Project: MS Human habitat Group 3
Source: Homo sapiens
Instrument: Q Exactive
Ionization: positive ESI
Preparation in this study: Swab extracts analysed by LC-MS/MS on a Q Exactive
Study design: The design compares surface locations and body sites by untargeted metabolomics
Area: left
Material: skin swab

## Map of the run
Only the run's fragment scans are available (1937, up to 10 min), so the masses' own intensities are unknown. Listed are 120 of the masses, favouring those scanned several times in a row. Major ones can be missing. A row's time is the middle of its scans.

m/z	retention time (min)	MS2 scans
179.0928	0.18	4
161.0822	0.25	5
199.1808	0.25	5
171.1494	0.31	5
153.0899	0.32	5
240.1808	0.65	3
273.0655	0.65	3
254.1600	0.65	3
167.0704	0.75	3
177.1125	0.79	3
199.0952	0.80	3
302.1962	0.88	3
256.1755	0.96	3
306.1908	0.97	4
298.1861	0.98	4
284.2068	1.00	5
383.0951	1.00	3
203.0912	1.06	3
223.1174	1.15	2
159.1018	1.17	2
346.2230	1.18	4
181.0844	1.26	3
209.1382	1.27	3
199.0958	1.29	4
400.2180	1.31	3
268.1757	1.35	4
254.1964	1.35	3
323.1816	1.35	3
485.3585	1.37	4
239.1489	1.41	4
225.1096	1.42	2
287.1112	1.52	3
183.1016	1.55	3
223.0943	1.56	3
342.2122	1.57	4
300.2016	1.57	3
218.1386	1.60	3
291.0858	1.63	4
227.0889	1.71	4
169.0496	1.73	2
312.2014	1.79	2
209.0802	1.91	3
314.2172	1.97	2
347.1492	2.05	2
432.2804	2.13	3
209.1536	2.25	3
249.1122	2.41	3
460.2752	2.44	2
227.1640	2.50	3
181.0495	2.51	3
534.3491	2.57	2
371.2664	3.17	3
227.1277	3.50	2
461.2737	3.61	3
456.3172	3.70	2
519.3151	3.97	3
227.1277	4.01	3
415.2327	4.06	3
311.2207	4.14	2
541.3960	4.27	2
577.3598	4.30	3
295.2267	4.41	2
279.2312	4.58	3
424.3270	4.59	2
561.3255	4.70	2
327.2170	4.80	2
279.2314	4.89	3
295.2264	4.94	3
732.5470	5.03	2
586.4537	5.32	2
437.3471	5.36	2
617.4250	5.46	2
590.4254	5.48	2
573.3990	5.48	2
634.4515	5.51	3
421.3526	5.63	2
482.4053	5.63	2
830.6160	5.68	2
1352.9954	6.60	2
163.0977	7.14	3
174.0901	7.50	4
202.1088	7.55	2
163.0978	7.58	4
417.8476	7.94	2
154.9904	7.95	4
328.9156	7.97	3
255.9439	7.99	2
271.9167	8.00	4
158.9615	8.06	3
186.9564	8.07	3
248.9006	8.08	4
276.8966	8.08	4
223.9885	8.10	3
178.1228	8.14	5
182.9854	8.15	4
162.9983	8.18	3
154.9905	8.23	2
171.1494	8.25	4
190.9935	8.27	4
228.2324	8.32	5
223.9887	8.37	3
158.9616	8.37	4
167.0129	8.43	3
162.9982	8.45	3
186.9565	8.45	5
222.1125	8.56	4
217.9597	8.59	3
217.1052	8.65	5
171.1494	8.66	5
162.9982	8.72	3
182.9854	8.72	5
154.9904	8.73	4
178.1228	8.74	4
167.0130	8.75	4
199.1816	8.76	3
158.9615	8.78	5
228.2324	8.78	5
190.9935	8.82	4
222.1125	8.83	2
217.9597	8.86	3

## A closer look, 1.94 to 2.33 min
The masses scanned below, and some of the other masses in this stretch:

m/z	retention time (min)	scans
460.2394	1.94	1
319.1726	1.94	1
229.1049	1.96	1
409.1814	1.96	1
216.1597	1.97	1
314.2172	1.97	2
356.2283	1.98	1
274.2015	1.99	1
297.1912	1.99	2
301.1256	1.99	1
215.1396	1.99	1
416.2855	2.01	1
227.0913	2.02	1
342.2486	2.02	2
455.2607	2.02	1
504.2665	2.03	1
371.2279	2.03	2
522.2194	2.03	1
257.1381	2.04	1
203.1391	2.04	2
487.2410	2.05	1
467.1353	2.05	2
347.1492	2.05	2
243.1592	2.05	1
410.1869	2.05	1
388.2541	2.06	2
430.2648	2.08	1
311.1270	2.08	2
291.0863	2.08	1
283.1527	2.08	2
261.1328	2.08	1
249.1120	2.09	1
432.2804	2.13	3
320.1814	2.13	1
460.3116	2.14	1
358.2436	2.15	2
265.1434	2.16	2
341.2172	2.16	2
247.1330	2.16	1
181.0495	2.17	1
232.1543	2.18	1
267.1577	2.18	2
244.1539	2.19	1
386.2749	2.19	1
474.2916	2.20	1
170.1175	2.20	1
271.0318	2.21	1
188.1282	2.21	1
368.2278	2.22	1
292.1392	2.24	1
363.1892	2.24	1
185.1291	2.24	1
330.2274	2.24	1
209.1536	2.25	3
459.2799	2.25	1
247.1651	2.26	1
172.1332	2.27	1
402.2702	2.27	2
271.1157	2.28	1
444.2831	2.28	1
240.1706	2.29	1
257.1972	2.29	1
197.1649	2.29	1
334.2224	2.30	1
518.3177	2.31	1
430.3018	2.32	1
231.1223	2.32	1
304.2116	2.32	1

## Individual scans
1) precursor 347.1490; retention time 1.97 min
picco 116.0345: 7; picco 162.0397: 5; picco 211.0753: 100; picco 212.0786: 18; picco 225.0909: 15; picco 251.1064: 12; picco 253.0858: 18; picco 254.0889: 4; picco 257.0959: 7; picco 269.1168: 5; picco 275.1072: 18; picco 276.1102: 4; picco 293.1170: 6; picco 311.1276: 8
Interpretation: Tentatively Oc1ccc2cc1-c1cc(ccc1O)CC(O)C(O)CC(O)C(O)C2 or a related isomer (C19H22O6, [M+H]+). Estimated probability 0.51.
Peak assignments:
- 311.1276: C19H19O4+ (2 H2O lost)
- 293.1170: C19H17O3+ (3 H2O lost)
- 275.1072: C19H15O2+
- 269.1168: C17H17O3+ (C2H6O3 lost)
- 257.0959: C19H13O+
- 253.0858: C16H13O3+
- 251.1064: C17H15O2+
- 225.0909: C15H13O2+
- 211.0753: C14H11O2+
Structure candidates for C19H22O6 [M+H]+, most likely first:
- Oc1ccc2cc1-c1cc(ccc1O)CC(O)C(O)CC(O)C(O)C2 (0.35)
- Oc1ccc2cc1-c1cc(ccc1O)CC(O)C(O)C(O)CC(O)C2 (0.11)
- other (0.54)

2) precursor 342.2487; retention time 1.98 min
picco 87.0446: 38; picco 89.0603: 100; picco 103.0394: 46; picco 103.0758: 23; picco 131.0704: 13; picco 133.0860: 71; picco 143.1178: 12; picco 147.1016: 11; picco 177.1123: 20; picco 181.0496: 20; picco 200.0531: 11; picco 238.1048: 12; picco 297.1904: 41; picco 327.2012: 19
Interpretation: Ion C15H36NO7+, likely [M+NH4]+ of C15H32O7; structure open. Estimated probability 0.80.
Peak assignments:
- 297.1904: C13H29O7+ (C2H7N lost)
- 147.1016: C7H15O3+
- 131.0704: C6H11O3+
- 103.0758: C5H11O2+
- 103.0394: C4H7O3+
- 89.0603: C4H9O2+
- 87.0446: C4H7O2+

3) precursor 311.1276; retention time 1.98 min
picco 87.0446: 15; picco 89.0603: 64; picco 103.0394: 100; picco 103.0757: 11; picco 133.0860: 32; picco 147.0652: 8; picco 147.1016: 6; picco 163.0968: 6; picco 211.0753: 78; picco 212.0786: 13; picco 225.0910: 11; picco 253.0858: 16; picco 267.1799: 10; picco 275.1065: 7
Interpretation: Comes out with scan 1, and the two masses fit one molecule, C19H22O6, as [M+H]+ there and [M+H-2H2O]+ here. So this ion is probably C19H19O4+.
Peak assignments:
- 275.1065: C19H15O2+ (2 H2O lost)
- 253.0858: C16H13O3+ (C3H6O lost)
- 225.0910: C15H13O2+ (C4H6O2 lost)
- 211.0753: C14H11O2+
- 147.0652: C6H11O4+
- 103.0757: C5H11O2+
- 103.0394: C4H7O3+
- 87.0446: C4H7O2+

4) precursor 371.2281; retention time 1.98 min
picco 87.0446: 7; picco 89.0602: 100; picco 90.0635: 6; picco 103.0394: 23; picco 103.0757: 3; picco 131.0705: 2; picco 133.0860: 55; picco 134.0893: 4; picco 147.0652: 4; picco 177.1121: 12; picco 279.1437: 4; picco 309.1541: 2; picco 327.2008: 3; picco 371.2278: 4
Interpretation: Likely Octaethylene glycol, OCCOCCOCCOCCOCCOCCOCCOCCO (C16H34O9, [M+H]+). Estimated probability 0.90.
Peak assignments:
- 371.2278: C16H35O9+ (precursor)
- 103.0394: C4H7O3+
- 89.0602: C4H9O2+ from *CCOCCO
- 87.0446: C4H7O2+
Structure candidates for C16H34O9 [M+H]+, most likely first:
- Octaethylene glycol, OCCOCCOCCOCCOCCOCCOCCOCCO (0.90)
- other (0.10)

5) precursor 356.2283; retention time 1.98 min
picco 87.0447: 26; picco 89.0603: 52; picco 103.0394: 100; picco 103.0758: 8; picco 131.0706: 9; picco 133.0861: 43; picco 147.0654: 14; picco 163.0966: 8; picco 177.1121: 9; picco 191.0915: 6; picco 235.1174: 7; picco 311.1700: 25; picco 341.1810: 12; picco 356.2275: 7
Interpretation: Ion C15H34NO8+, likely [M+NH4]+ of C15H30O8; structure open. Estimated probability 0.80.
Peak assignments:
- 356.2275: C15H34NO8+ (precursor)
- 311.1700: C13H27O8+ (C2H7N lost)
- 191.0915: C8H15O5+
- 163.0966: C7H15O4+
- 147.0654: C6H11O4+
- 131.0706: C6H11O3+
- 103.0758: C5H11O2+
- 103.0394: C4H7O3+
- 89.0603: C4H9O2+
- 87.0447: C4H7O2+

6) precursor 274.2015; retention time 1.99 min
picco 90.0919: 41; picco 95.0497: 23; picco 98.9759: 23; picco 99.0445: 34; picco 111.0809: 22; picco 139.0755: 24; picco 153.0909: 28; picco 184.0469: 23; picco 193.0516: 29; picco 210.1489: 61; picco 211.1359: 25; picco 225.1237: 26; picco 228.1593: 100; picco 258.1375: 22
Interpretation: Composition C14H28NO4+; not identified further. Estimated probability 0.92.
Peak assignments:
- 228.1593: C12H22NO3+ (C2H6O lost)
- 210.1489: C12H20NO2+
- 139.0755: C8H11O2+
- 111.0809: C7H11O+
- 99.0445: C5H7O2+
- 95.0497: C6H7O+

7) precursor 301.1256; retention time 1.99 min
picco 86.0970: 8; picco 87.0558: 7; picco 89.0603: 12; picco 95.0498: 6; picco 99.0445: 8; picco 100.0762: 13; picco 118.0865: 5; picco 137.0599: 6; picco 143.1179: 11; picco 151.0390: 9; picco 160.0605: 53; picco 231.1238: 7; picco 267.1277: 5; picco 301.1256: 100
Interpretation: By mass alone: 143.1179 C7H15N2O+, 118.0865 C5H12NO2+, 100.0762 C5H10NO+, 99.0445 C5H7O2+, 95.0498 C6H7O+, 89.0603 C4H9O2+, 87.0558 C3H7N2O+, 86.0970 C5H12N+. Commonly read as 89.0603 (polyethylene glycol unit), 86.0970 (leucine or isoleucine immonium), though other structures fit. No formula scored well. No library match.

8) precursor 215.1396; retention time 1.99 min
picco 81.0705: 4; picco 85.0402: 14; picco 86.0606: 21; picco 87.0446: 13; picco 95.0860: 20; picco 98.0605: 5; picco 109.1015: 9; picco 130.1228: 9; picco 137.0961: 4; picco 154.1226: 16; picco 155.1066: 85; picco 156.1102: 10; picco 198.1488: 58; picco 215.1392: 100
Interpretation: Tentatively Dethiobiotin, CC1NC(=O)NC1CCCCCC(=O)O (C10H18N2O3, [M+H]+). Estimated probability 0.61.
Peak assignments:
- 215.1392: C10H19N2O3+ (precursor)
- 155.1066: C9H15O2+ (CH4N2O lost)
- 154.1226: C9H16NO+ (CH3NO2 lost)
- 137.0961: C9H13O+ (CH6N2O2 lost)
- 130.1228: C7H16NO+ (C3H3NO2 lost)
- 109.1015: C8H13+
- 98.0605: C5H8NO+
- 95.0860: C7H11+
- 87.0446: C4H7O2+
- 86.0606: C4H8NO+
- 85.0402: C3H5N2O+
- 81.0705: C6H9+
Structure candidates for C10H18N2O3 [M+H]+, most likely first:
- Dethiobiotin, CC1NC(=O)NC1CCCCCC(=O)O (0.61)
- other (0.39)

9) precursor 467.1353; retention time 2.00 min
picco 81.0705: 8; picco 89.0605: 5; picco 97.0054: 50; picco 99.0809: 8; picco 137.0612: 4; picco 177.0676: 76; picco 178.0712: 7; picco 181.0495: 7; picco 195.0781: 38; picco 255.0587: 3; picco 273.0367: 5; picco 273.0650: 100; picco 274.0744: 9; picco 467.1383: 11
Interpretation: By mass alone: 99.0809 C6H11O+, 81.0705 C6H9+. No formula scored well. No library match.

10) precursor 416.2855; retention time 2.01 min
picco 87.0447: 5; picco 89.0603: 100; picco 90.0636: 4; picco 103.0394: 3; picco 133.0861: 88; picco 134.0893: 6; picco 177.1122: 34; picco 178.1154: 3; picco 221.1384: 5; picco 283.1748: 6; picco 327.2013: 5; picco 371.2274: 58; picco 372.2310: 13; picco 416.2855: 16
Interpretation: Ion C18H42NO9+, likely [M+NH4]+ of C18H38O9; structure open. Estimated probability 0.84.
Peak assignments:
- 416.2855: C18H42NO9+ (precursor)
- 371.2274: C16H35O9+ (C2H7N lost)
- 327.2013: C14H31O8+ (C4H11NO lost)
- 283.1748: C12H27O7+
- 221.1384: C10H21O5+
- 89.0603: C4H9O2+
- 87.0447: C4H7O2+
Structure candidates for C18H38O9 [M+NH4]+, most likely first:
- 3,6,9,12,15,18,21,24-octaoxahexacosan-1-ol, CCOCCOCCOCCOCCOCCOCCOCCOCCO (0.41)
- other (0.59)

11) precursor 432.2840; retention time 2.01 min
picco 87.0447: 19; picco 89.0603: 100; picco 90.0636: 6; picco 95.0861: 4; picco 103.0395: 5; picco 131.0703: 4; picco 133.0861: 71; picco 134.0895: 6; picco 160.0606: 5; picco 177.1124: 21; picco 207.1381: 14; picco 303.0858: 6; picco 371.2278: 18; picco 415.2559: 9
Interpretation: By mass alone: 103.0395 C4H7O3+, 89.0603 C4H9O2+, 87.0447 C4H7O2+. Commonly read as 89.0603 (polyethylene glycol unit), though other structures fit. No formula scored well. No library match.

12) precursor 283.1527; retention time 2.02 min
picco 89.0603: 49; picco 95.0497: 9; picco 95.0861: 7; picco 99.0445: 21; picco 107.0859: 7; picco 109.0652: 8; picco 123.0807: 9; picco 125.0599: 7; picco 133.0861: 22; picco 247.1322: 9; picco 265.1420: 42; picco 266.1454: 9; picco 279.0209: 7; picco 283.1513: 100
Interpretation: Losses from the precursor: H2O to 265.1420, 2 H2O to 247.1322. By mass alone: 125.0599 C7H9O2+, 123.0807 C8H11O+, 109.0652 C7H9O+, 107.0859 C8H11+, 99.0445 C5H7O2+, 95.0861 C7H11+, 95.0497 C6H7O+, 89.0603 C4H9O2+. Commonly read as 89.0603 (polyethylene glycol unit), though other structures fit. No formula scored well. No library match.

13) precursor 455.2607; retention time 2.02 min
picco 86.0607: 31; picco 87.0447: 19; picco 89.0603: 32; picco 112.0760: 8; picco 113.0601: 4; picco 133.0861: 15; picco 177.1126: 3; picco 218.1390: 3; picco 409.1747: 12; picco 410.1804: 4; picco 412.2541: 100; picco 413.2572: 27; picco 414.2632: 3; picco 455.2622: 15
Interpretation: By mass alone: 112.0760 C6H10NO+, 89.0603 C4H9O2+, 87.0447 C4H7O2+, 86.0607 C4H8NO+. Commonly read as 89.0603 (polyethylene glycol unit), though other structures fit. No formula scored well. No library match.

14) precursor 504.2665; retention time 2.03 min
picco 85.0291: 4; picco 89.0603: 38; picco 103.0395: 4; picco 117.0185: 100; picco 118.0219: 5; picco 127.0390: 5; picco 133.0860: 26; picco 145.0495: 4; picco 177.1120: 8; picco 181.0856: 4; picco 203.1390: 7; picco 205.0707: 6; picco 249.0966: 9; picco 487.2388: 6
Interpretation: By mass alone: 117.0185 C4H5O4+, 89.0603 C4H9O2+. Commonly read as 89.0603 (polyethylene glycol unit), though other structures fit. Ranked ion formulas (unconfirmed): C20H42NO13+, score 0.26. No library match.

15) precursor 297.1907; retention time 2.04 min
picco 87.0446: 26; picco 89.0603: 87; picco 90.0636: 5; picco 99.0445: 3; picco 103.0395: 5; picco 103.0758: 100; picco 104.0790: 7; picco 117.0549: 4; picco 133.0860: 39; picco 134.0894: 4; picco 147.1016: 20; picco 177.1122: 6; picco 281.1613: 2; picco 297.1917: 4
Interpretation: Likely hexaethylene glycol monomethyl ether, COCCOCCOCCOCCOCCOCCO (C13H28O7, [M+H]+). Estimated probability 0.76.
Peak assignments:
- 297.1917: C13H29O7+ (precursor)
- 147.1016: C7H15O3+ from *CCOCCOCCOC
- 103.0758: C5H11O2+ from *CCOCCOC
- 103.0395: C4H7O3+
- 89.0603: C4H9O2+
- 87.0446: C4H7O2+
Structure candidates for C13H28O7 [M+H]+, most likely first:
- hexaethylene glycol monomethyl ether, COCCOCCOCCOCCOCCOCCO (0.76)
- other (0.24)

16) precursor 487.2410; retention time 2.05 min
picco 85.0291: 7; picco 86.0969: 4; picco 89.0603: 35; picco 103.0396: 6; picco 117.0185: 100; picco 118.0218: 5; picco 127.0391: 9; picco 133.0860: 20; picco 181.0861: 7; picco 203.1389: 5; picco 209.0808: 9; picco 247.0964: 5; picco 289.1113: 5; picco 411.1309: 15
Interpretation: By mass alone: 127.0391 C6H7O3+, 117.0185 C4H5O4+, 103.0396 C4H7O3+, 89.0603 C4H9O2+, 85.0291 C4H5O2+. Commonly read as 89.0603 (polyethylene glycol unit), though other structures fit. No formula scored well. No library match.

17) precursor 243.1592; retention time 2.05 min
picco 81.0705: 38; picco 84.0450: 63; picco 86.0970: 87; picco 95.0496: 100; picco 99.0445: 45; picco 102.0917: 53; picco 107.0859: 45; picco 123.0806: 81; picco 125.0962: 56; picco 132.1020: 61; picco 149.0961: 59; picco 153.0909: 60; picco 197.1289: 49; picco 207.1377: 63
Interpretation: Losses from the precursor: 2 H2O to 207.1377. By mass alone: 125.0962 C8H13O+, 123.0806 C8H11O+, 107.0859 C8H11+, 99.0445 C5H7O2+, 95.0496 C6H7O+, 86.0970 C5H12N+, 81.0705 C6H9+. Commonly read as 86.0970 (leucine or isoleucine immonium), though other structures fit. No formula scored well. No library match.

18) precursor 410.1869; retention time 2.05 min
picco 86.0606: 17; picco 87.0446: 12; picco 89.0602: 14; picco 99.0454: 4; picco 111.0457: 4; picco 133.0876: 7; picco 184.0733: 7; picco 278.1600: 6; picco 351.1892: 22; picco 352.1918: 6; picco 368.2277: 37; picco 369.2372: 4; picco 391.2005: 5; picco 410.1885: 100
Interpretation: By mass alone: 89.0602 C4H9O2+, 87.0446 C4H7O2+, 86.0606 C4H8NO+. Commonly read as 89.0602 (polyethylene glycol unit), though other structures fit. No formula scored well. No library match.

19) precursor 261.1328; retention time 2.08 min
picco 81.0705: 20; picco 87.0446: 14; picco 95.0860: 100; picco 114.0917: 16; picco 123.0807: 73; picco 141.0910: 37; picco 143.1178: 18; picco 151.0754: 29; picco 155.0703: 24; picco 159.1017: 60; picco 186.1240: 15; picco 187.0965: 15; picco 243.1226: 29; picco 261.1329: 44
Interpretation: Ion formula probably C12H21O6+. Estimated probability 0.63.
Peak assignments:
- 261.1329: C12H21O6+ (precursor)
- 243.1226: C12H19O5+ (H2O lost)
- 187.0965: C9H15O4+ (C3H6O2 lost)
- 159.1017: C8H15O3+
- 155.0703: C8H11O3+
- 151.0754: C9H11O2+
- 141.0910: C8H13O2+
- 123.0807: C8H11O+
- 95.0860: C7H11+
- 87.0446: C4H7O2+
- 81.0705: C6H9+

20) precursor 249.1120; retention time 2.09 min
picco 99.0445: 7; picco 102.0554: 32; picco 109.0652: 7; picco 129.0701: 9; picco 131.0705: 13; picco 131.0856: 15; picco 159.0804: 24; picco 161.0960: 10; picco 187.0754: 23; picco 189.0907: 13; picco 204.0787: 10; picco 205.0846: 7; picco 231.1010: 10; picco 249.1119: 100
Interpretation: Composition C14H17O4+; not identified further. Estimated probability 0.99.
Peak assignments:
- 249.1119: C14H17O4+ (precursor)
- 231.1010: C14H15O3+ (H2O lost)
- 204.0787: C12H12O3+•
- 189.0907: C12H13O2+ (C2H4O2 lost)
- 187.0754: C12H11O2+ (C2H6O2 lost)
- 161.0960: C11H13O+ (C3H4O3 lost)
- 159.0804: C11H11O+ (C3H6O3 lost)
- 131.0856: C10H11+
- 131.0705: C6H11O3+
- 129.0701: C10H9+
- 109.0652: C7H9O+
- 99.0445: C5H7O2+

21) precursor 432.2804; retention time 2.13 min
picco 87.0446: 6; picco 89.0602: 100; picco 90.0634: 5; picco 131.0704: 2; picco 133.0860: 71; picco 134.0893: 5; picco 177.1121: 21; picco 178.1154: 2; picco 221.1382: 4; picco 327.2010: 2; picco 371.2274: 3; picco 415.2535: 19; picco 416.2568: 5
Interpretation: Likely Nonaethylene glycol, OCCOCCOCCOCCOCCOCCOCCOCCOCCO (C18H38O10, [M+NH4]+). Estimated probability 0.88.
Peak assignments:
- 415.2535: C18H39O10+ (NH3 lost)
- 89.0602: C4H9O2+ from *CCOCCO
- 87.0446: C4H7O2+
Structure candidates for C18H38O10 [M+NH4]+, most likely first:
- Nonaethylene glycol, OCCOCCOCCOCCOCCOCCOCCOCCOCCO (0.88)
- other (0.12)

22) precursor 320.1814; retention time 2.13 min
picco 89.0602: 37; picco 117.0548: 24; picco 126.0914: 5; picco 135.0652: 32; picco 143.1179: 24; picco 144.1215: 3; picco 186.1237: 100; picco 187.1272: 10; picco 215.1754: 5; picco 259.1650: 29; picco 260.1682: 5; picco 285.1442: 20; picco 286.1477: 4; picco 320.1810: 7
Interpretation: Ion C13H26N3O6+; neutral C13H25N3O6, RDBE 3; structure open.
Peak assignments:
- 320.1810: C13H26N3O6+ (precursor)
- 285.1442: C13H21N2O5+ (H2O + NH3 lost)
- 259.1650: C12H23N2O4+ (CH3NO2 lost)
- 215.1754: C11H23N2O2+
- 186.1237: C8H16N3O2+
- 143.1179: C7H15N2O+
- 135.0652: C5H11O4+
- 126.0914: C7H12NO+
- 117.0548: C5H9O3+
- 89.0602: C4H9O2+

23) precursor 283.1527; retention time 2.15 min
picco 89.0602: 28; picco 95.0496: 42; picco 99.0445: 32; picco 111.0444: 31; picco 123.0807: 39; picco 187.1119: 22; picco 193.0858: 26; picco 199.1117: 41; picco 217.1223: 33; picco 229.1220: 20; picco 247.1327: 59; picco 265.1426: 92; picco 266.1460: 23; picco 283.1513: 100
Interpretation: Losses from the precursor: H2O to 265.1426, 2 H2O to 247.1327, 3 H2O to 229.1220. By mass alone: 123.0807 C8H11O+, 111.0444 C6H7O2+, 99.0445 C5H7O2+, 95.0496 C6H7O+, 89.0602 C4H9O2+. Commonly read as 89.0602 (polyethylene glycol unit), though other structures fit. No formula scored well. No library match.

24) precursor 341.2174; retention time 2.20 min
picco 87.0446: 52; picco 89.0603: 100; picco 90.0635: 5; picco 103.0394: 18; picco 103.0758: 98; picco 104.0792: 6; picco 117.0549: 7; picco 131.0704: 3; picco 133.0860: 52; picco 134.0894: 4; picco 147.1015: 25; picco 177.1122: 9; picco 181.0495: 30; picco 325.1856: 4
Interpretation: Tentatively COCCOCCOCCOCCOCCOCCOCCO (C15H32O8, [M+H]+). Estimated probability 0.67.
Peak assignments:
- 325.1856: C14H29O8+ (CH4 lost)
- 147.1015: C7H15O3+
- 117.0549: C5H9O3+
- 103.0758: C5H11O2+
- 103.0394: C4H7O3+
- 89.0603: C4H9O2+
- 87.0446: C4H7O2+
Structure candidates for C15H32O8 [M+H]+, most likely first:
- COCCOCCOCCOCCOCCOCCOCCO (0.67)
- other (0.33)

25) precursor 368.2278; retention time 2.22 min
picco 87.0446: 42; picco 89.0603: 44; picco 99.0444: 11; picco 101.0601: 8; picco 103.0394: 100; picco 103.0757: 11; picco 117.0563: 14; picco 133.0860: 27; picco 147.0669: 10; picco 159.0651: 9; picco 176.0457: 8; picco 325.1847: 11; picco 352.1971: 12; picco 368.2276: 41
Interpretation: Ion formula probably C16H34NO8+. This ion alone may not settle the call. Estimated probability 0.86.
Peak assignments:
- 368.2276: C16H34NO8+ (precursor)
- 352.1971: C15H30NO8+ (CH4 lost)
- 159.0651: C7H11O4+
- 103.0757: C5H11O2+
- 103.0394: C4H7O3+
- 101.0601: C5H9O2+
- 99.0444: C5H7O2+
- 89.0603: C4H9O2+
- 87.0446: C4H7O2+

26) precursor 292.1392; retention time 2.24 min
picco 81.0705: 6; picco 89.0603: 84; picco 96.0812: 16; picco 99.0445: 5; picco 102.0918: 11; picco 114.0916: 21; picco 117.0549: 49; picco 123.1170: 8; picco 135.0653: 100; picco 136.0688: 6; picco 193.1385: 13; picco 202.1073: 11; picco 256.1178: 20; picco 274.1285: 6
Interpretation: Composition C12H22NO7+; not identified further. Estimated probability 0.96.
Peak assignments:
- 274.1285: C12H20NO6+ (H2O lost)
- 256.1178: C12H18NO5+ (2 H2O lost)
- 202.1073: C9H16NO4+ (C3H6O3 lost)
- 135.0653: C5H11O4+
- 123.1170: C9H15+
- 117.0549: C5H9O3+
- 114.0916: C6H12NO+
- 102.0918: C5H12NO+
- 99.0445: C5H7O2+
- 96.0812: C6H10N+
- 89.0603: C4H9O2+
- 81.0705: C6H9+

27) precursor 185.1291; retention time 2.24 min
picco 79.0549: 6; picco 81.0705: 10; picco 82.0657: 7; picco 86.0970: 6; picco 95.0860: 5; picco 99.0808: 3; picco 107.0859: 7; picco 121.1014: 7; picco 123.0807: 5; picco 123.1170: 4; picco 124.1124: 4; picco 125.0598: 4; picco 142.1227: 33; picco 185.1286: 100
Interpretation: Ion C9H17N2O2+, likely [M+H]+ of C9H16N2O2; structure open. Estimated probability 0.71.
Peak assignments:
- 185.1286: C9H17N2O2+ (precursor)
- 142.1227: C8H16NO+ (HNCO lost)
- 125.0598: C7H9O2+ (C2H8N2 lost)
- 124.1124: C8H14N+ (CH3NO2 lost)
- 123.0807: C8H11O+ (CH6N2O lost)
- 107.0859: C8H11+ (CH6N2O2 lost)
- 99.0808: C6H11O+ (C3H6N2O lost)
- 95.0860: C7H11+ (C2H6N2O2 lost)
- 86.0970: C5H12N+ (C4H5NO2 lost)
- 82.0657: C5H8N+
- 81.0705: C6H9+
- 79.0549: C6H7+

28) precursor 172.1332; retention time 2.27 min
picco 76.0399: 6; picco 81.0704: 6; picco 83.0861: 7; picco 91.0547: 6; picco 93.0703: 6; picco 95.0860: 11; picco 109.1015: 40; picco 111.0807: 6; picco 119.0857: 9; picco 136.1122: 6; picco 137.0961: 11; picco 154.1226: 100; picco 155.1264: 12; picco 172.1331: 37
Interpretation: Composition C9H18NO2+; not identified further. Estimated probability 1.00.
Peak assignments:
- 172.1331: C9H18NO2+ (precursor)
- 154.1226: C9H16NO+ (H2O lost)
- 137.0961: C9H13O+ (H2O + NH3 lost)
- 136.1122: C9H14N+ (2 H2O lost)
- 119.0857: C9H11+ (2 H2O + NH3 lost)
- 111.0807: C7H11O+ (C2H7NO lost)
- 109.1015: C8H13+ (CH5NO2 lost)
- 95.0860: C7H11+ (C2H7NO2 lost)
- 93.0703: C7H9+
- 91.0547: C7H7+
- 83.0861: C6H11+ (C3H7NO2 lost)
- 81.0704: C6H9+ (C3H9NO2 lost)
- 76.0399: C2H6NO2+ (C7H12 lost)

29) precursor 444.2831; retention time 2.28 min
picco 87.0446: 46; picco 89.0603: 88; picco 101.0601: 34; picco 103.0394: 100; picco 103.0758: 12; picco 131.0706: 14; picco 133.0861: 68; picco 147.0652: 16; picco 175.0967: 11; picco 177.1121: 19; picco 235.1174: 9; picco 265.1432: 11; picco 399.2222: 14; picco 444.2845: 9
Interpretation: By mass alone: 131.0706 C6H11O3+, 103.0758 C5H11O2+, 103.0394 C4H7O3+, 101.0601 C5H9O2+, 89.0603 C4H9O2+, 87.0446 C4H7O2+. Commonly read as 89.0603 (polyethylene glycol unit), though other structures fit. No formula scored well. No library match.

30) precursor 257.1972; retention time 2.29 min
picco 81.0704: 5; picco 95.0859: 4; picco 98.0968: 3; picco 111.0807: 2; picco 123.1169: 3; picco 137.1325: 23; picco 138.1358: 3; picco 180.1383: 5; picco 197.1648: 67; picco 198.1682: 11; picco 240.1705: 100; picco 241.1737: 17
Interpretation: Tentatively [3-[(carbamoylamino)methyl]-3,5,5-trimethylcyclohexyl]urea, CC1(C)CC(NC(N)=O)CC(C)(CNC(N)=O)C1 (C12H24N4O2, [M+H]+). Estimated probability 0.67.
Peak assignments:
- 240.1705: C12H22N3O2+ (NH3 lost)
- 197.1648: C11H21N2O+ (CH4N2O lost)
- 180.1383: C11H18NO+ (CH7N3O lost)
- 137.1325: C10H17+
- 81.0704: C6H9+
Structure candidates for C12H24N4O2 [M+H]+, most likely first:
- [3-[(carbamoylamino)methyl]-3,5,5-trimethylcyclohexyl]urea, CC1(C)CC(NC(N)=O)CC(C)(CNC(N)=O)C1 (0.67)
- other (0.33)

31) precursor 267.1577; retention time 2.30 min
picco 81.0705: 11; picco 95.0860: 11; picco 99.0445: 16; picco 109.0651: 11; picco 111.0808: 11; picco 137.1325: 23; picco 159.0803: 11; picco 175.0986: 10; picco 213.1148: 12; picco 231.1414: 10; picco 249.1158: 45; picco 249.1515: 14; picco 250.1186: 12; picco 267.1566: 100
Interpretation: Ion C13H24NaO4+, likely [M+Na]+ of C13H24O4; structure open. A better scan would help confirm this. Estimated probability 0.70.
Peak assignments:
- 267.1566: C13H24NaO4+ (precursor)
- 137.1325: C10H17+
- 111.0808: C7H11O+
- 109.0651: C7H9O+
- 99.0445: C5H7O2+
- 95.0860: C7H11+
- 81.0705: C6H9+

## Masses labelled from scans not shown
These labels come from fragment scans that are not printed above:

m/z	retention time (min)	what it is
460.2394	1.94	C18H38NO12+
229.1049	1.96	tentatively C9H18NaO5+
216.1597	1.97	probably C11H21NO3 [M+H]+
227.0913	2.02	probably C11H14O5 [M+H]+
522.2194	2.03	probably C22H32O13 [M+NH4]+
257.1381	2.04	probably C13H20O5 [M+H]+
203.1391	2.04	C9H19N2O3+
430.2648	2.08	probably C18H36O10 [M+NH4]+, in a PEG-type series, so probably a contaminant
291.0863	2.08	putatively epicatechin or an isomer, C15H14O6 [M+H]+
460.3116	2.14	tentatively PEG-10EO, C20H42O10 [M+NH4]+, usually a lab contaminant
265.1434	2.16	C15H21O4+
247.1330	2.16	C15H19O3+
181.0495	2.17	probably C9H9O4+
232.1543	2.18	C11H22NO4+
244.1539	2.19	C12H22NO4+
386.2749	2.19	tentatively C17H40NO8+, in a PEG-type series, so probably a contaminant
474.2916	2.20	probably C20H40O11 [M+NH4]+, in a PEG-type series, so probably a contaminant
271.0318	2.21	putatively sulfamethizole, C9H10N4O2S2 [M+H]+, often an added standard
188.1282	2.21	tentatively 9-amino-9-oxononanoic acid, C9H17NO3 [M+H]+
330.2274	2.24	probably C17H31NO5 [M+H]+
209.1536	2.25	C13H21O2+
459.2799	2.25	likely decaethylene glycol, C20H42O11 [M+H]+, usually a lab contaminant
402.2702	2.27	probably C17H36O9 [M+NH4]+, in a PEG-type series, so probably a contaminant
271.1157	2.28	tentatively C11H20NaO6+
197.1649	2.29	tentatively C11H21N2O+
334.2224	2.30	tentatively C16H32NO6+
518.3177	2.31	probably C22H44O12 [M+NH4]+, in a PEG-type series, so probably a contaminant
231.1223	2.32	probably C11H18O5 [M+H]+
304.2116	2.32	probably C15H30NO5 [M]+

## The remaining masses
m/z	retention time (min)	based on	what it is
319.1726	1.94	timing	probably [M+Na]+ of the molecule that gives 297.1912 (likely hexaethylene glycol monomethyl ether), usually a lab contaminant
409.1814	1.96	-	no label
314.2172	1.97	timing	probably [M+NH4]+ of the molecule that gives 297.1912 (likely hexaethylene glycol monomethyl ether), usually a lab contaminant
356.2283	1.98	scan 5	probably C15H30O8 [M+NH4]+
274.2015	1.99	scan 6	C14H28NO4+
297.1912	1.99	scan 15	likely hexaethylene glycol monomethyl ether, C13H28O7 [M+H]+, usually a lab contaminant
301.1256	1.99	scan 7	no label
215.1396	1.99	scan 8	tentatively Dethiobiotin, C10H18N2O3 [M+H]+
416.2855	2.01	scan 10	probably C18H38O9 [M+NH4]+, in a PEG-type series, so probably a contaminant
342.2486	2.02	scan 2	probably C15H32O7 [M+NH4]+, in a PEG-type series, so probably a contaminant
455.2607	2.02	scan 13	no label
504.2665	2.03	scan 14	no label
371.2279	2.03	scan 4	likely Octaethylene glycol, C16H34O9 [M+H]+, usually a lab contaminant
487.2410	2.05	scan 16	no label
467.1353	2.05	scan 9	no label
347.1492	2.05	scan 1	tentatively Oc1ccc2cc1-c1cc(ccc1O)CC(O)C(O)CC(O)C(O)C2 or an isomer, C19H22O6 [M+H]+
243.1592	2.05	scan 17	no label
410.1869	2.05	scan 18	no label
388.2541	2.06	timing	probably [M+NH4]+ of the molecule that gives 371.2279 (likely Octaethylene glycol), usually a lab contaminant
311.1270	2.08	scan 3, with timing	probably [M+H-2H2O]+ of the molecule that gives 347.1492 (tentatively Oc1ccc2cc1-c1cc(ccc1O)CC(O)C(O)CC(O)C(O)C2 or an isomer)
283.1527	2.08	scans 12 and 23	no label
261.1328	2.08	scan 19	tentatively C12H21O6+
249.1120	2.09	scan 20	C14H17O4+
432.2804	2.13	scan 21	likely Nonaethylene glycol, C18H38O10 [M+NH4]+, usually a lab contaminant
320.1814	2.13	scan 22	C13H26N3O6+
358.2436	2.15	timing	probably [M+NH4]+ of the molecule that gives 341.2172 (tentatively COCCOCCOCCOCCOCCOCCOCCO), usually a lab contaminant
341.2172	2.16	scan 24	tentatively COCCOCCOCCOCCOCCOCCOCCO, C15H32O8 [M+H]+, usually a lab contaminant
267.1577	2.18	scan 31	probably C13H24O4 [M+Na]+
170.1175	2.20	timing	probably [M+H-H2O]+ of the molecule that gives 188.1282 (tentatively 9-amino-9-oxononanoic acid)
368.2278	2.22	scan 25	tentatively C16H34NO8+
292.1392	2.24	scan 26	C12H22NO7+
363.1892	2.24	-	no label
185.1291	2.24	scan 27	probably C9H16N2O2 [M+H]+
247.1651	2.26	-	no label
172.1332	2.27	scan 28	C9H18NO2+
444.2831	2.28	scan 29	no label
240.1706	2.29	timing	probably [M+H-NH3]+ of the molecule that gives 257.1972 (C12H24N4O2)
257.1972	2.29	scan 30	tentatively [3-[(carbamoylamino)methyl]-3,5,5-trimethylcyclohexyl]urea, C12H24N4O2 [M+H]+
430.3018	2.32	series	probably a PEG-type polymer or detergent, in a series 44.026 Da apart in neutral mass

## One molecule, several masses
- At 1.99 min, 3 masses probably come from one molecule, likely hexaethylene glycol monomethyl ether (C13H28O7), usually a lab contaminant: 297.1912 [M+H]+, 319.1726 [M+Na]+ and 314.2172 [M+NH4]+.
- At 2.03 min, 2 masses probably come from one molecule, likely Octaethylene glycol (C16H34O9), usually a lab contaminant: 371.2279 [M+H]+ and 388.2541 [M+NH4]+.
- At 2.05 min, 2 masses probably come from one molecule, tentatively Oc1ccc2cc1-c1cc(ccc1O)CC(O)C(O)CC(O)C(O)C2 or an isomer (C19H22O6): 347.1492 [M+H]+ and 311.1270 [M+H-2H2O]+.
- At 2.16 min, 2 masses probably come from one molecule, tentatively COCCOCCOCCOCCOCCOCCOCCO (C15H32O8), usually a lab contaminant: 341.2172 [M+H]+ and 358.2436 [M+NH4]+.
- At 2.21 min, 2 masses probably come from one molecule, tentatively 9-amino-9-oxononanoic acid (C9H17NO3): 188.1282 [M+H]+ and 170.1175 [M+H-H2O]+.
- At 2.29 min, 2 masses probably come from one molecule, tentatively [3-[(carbamoylamino)methyl]-3,5,5-trimethylcyclohexyl]urea (C12H24N4O2): 257.1972 [M+H]+ and 240.1706 [M+H-NH3]+.